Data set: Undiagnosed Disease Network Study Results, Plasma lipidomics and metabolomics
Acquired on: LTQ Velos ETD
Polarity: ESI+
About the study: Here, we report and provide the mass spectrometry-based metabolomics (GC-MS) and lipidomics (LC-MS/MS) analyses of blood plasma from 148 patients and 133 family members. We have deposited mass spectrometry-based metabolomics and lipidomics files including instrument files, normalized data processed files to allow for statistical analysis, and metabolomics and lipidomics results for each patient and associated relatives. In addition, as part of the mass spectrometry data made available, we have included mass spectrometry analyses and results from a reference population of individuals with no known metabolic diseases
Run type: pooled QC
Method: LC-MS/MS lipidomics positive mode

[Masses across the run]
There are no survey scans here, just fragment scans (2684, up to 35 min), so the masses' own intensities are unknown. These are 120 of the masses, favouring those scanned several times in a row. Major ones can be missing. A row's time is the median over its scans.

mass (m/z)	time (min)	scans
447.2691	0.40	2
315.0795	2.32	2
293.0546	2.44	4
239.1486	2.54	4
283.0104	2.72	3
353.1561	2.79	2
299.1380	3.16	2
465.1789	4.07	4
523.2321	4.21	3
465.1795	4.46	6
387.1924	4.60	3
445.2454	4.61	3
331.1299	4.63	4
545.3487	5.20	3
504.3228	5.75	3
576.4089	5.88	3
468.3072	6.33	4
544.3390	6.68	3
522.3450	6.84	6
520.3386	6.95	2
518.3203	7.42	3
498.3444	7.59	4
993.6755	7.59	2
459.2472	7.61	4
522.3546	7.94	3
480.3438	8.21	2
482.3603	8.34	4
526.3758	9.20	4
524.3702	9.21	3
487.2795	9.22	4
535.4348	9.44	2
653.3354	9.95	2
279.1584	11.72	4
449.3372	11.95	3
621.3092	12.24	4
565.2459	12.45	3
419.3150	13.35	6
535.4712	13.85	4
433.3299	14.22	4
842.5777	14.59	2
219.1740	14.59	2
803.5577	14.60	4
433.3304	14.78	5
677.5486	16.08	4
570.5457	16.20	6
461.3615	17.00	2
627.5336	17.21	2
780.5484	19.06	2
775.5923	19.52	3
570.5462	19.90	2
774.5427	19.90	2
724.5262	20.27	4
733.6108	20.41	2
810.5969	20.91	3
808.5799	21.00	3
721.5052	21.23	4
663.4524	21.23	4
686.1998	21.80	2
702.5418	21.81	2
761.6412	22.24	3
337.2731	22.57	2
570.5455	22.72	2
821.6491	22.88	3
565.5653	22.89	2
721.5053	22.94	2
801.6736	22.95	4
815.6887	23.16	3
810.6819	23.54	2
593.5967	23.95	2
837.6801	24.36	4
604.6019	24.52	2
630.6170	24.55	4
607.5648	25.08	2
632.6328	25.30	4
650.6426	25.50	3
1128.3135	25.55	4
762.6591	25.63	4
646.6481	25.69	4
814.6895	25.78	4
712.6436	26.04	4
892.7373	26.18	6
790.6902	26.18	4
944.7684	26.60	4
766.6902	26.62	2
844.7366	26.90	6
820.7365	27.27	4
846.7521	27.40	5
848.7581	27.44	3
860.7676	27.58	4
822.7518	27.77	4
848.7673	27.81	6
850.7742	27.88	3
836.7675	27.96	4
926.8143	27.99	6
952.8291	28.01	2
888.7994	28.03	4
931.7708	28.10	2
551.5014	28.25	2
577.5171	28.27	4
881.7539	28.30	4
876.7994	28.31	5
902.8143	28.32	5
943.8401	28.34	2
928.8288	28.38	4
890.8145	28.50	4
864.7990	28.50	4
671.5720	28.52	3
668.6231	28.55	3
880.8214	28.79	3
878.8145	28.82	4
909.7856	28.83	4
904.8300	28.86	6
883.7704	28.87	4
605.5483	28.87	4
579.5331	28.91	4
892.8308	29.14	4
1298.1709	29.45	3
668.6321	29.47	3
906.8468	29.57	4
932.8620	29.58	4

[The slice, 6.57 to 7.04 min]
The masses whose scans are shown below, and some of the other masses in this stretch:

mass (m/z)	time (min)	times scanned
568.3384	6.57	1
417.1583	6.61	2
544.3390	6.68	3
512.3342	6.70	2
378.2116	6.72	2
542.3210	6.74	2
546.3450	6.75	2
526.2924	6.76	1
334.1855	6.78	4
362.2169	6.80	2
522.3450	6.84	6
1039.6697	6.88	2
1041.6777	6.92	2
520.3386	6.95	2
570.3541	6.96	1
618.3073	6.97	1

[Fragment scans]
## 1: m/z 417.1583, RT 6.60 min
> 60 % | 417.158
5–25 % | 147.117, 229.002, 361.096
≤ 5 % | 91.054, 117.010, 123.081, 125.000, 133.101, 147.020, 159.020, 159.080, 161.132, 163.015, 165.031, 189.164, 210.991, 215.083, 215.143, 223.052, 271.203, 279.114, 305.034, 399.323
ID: Neutral losses: C4H8 to 361.096. [M+H]+ of C19H30O6P2; a weak lead is CC(C)(C)c1ccc(OP2OCC3(COP(O)OC3)CO2)c(C(C)(C)C)c1 or something close to it. (p = 0.51).
Ranked candidates for C19H30O6P2 [M+H]+: CC(C)(C)c1ccc(OP2OCC3(COP(O)OC3)CO2)c(C(C)(C)C)c1 0.35; none of these 0.65

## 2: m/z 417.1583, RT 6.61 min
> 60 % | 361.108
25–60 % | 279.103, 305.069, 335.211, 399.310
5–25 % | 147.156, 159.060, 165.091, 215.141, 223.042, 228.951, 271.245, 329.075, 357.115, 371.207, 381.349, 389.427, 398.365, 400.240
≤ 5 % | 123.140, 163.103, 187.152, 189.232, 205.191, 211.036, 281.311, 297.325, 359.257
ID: Tentative composition C19H31O6P2+. A better scan would help confirm this.

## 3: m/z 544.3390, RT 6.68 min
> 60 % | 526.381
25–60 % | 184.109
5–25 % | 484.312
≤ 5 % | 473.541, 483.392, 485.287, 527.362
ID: Tentative composition C28H51NO7P+. A better scan would help confirm this. Some main peaks are unassigned, so the spectrum may be mixed.

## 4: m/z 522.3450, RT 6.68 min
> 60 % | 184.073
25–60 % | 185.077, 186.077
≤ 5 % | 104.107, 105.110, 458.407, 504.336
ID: Tentatively the lipid LPC 18:2 (C26H50NO7P, [M+H]+). The selected precursor is its M+2 isotope peak. (p = 0.58)

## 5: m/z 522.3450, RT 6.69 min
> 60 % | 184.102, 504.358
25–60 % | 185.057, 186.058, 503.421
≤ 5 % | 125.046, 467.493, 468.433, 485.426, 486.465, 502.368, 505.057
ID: Tentative composition C26H51NO7P+. The selected precursor is its M+2 isotope peak.

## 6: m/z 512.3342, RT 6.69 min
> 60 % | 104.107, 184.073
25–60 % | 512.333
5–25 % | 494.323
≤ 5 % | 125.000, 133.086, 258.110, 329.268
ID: Neutral losses: H2O to 494.323. Tentatively the lipid LPC 16:0;O (C24H50NO8P, [M+H]+). (p = 0.99)

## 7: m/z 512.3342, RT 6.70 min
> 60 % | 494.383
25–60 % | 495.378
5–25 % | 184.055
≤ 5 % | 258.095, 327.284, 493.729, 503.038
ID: The ion is C24H51NO8P+. A better scan would help confirm this. Some main peaks are unassigned, so the spectrum may be mixed.

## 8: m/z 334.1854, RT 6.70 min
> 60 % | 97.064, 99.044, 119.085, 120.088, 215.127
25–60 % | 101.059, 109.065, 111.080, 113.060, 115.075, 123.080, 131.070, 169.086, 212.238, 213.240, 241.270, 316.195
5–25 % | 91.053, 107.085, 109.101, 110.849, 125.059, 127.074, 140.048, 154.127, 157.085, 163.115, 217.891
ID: Tentative composition C15H28NO7+. The call may need more than this one scan. (p = 0.79)

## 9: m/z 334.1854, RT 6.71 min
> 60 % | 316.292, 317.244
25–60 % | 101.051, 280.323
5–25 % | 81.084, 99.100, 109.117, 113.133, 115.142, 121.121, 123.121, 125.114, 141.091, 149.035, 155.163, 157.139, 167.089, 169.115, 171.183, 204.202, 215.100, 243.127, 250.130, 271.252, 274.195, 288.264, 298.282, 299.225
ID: Low-mass fragments fit 141.091 C8H13O2+, 113.133 C8H17+.

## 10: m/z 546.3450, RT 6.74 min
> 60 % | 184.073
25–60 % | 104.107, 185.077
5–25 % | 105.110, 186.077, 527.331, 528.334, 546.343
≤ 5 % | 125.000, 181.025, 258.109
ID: Tentative composition C28H51NO7P+. The selected precursor is its M+2 isotope peak. (p = 0.59)

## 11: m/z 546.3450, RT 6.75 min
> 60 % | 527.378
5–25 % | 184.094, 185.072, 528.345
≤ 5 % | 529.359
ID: Tentative composition C28H51NO7P+. The selected precursor is its M+2 isotope peak.

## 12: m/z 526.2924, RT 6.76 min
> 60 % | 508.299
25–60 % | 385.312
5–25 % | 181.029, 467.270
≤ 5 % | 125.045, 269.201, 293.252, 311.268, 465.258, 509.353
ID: Tentative composition C30H36N7O2+. A better scan would help confirm this. Some main peaks are unassigned, so the spectrum may be mixed.

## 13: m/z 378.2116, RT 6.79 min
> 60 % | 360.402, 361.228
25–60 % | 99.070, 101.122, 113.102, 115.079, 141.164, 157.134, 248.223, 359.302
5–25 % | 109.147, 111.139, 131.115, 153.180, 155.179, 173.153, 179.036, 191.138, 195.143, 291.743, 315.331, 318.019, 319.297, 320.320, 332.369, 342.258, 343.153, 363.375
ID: Low-mass fragments fit 173.153 C10H21O2+, 155.179 C11H23+, 141.164 C10H21+.

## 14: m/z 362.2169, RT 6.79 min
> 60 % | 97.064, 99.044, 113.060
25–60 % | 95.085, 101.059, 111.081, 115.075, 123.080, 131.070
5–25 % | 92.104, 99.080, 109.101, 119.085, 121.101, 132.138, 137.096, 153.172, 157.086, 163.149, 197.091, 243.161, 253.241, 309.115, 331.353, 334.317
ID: Ion C17H32NO7+, likely [M+NH4]+ of C17H28O7; structure open. (p = 0.79)

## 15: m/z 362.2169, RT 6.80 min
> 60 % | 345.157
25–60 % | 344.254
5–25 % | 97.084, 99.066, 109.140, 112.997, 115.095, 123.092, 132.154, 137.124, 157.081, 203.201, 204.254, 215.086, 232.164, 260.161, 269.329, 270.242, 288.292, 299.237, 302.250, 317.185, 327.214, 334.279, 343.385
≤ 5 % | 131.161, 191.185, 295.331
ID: The ion is C17H32NO7+. A better scan would help confirm this. Some main peaks are unassigned, so the spectrum may be mixed.

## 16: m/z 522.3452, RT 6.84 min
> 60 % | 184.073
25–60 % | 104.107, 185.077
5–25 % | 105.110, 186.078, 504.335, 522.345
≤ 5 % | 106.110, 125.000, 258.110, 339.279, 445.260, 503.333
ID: Likely the lipid LPC 18:2 (C26H50NO7P, [M+H]+). The selected precursor is its M+2 isotope peak. (p = 0.80)

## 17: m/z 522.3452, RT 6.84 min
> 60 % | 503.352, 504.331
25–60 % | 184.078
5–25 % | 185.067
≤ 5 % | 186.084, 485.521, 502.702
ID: The ion is C26H51NO7P+. The selected precursor is its M+2 isotope peak.

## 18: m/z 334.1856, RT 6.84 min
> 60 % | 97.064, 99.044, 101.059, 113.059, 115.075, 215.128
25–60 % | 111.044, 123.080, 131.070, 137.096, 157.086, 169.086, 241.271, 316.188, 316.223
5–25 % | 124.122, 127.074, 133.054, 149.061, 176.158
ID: Ion C15H28NO7+, likely [M+NH4]+ of C15H24O7; structure open. A better scan would help confirm this. (p = 0.75)

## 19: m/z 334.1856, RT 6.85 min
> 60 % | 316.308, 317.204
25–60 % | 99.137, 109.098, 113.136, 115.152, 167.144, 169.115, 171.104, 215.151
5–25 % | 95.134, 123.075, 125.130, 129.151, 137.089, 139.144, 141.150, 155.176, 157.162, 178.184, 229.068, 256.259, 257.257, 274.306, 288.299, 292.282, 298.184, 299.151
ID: The ion is C15H28NO7+. A better scan would help confirm this. Some main peaks are unassigned, so the spectrum may be mixed.

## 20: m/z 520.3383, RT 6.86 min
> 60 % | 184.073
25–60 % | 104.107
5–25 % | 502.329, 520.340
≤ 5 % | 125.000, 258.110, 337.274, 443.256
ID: Lipid: LPC 18:2 (C26H50NO7P, [M+H]+). Double-bond position and branching are not determined.

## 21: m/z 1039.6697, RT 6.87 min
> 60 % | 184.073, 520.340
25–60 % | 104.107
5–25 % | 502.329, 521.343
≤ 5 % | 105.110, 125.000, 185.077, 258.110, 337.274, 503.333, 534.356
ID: Elutes with scan 20, and together they fit one molecule, C26H50NO7P, as [M+H]+ there and [2M+H]+ here. That would make the ion C52H101N2O14P2+.

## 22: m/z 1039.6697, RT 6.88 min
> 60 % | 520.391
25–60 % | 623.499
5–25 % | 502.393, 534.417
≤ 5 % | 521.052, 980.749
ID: Elutes with scan 20, and the two masses fit one molecule, C26H50NO7P, as [M+H]+ there and [2M+H]+ here. The ion is then C52H101N2O14P2+.

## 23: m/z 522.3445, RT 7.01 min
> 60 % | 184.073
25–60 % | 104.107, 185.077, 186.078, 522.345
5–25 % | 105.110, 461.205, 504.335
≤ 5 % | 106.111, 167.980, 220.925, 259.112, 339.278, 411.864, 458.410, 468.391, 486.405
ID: Neutral losses: H2O to 504.335. Tentative composition C26H51NO7P+. The selected precursor is its M+2 isotope peak. (p = 0.53)

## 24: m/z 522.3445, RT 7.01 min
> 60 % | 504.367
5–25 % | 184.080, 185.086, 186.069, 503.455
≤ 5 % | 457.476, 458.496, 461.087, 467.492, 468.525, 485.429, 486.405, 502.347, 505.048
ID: Tentative composition C26H51NO7P+. The selected precursor is its M+2 isotope peak.

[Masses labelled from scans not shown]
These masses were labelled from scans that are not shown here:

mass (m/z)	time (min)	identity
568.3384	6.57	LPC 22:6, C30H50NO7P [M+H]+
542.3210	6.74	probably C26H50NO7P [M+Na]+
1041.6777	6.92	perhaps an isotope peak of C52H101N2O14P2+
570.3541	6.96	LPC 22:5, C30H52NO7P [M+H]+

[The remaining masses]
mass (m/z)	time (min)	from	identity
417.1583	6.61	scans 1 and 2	tentatively CC(C)(C)c1ccc(OP2OCC3(COP(O)OC3)CO2)c(C(C)(C)C)c1 or an isomer, C19H30O6P2 [M+H]+, usually a lab contaminant
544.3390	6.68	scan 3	tentatively C28H51NO7P+ (the spectrum may be mixed)
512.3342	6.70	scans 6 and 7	tentatively LPC 16:0;O, C24H50NO8P [M+H]+
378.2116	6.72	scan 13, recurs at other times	no label (perhaps background, or a peak's tail)
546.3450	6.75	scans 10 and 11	perhaps an isotope peak of C28H51NO7P+
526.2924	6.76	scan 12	tentatively C30H36N7O2+ (the spectrum may be mixed)
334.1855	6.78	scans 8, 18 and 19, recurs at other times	probably C15H24O7 [M+NH4]+ (perhaps background, or a peak's tail)
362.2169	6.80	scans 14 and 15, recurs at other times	probably C17H28O7 [M+NH4]+ (perhaps background, or a peak's tail)
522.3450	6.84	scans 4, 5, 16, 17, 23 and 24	perhaps an isotope peak of C26H51NO7P+
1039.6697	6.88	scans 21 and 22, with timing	probably [2M+H]+ of the molecule that gives 520.3386 (LPC 18:2)
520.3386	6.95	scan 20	LPC 18:2, C26H50NO7P [M+H]+
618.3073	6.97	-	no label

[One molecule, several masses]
- At 6.95 min, 2 masses probably come from one molecule, LPC 18:2 (C26H50NO7P): 520.3386 [M+H]+ and 1039.6697 [2M+H]+.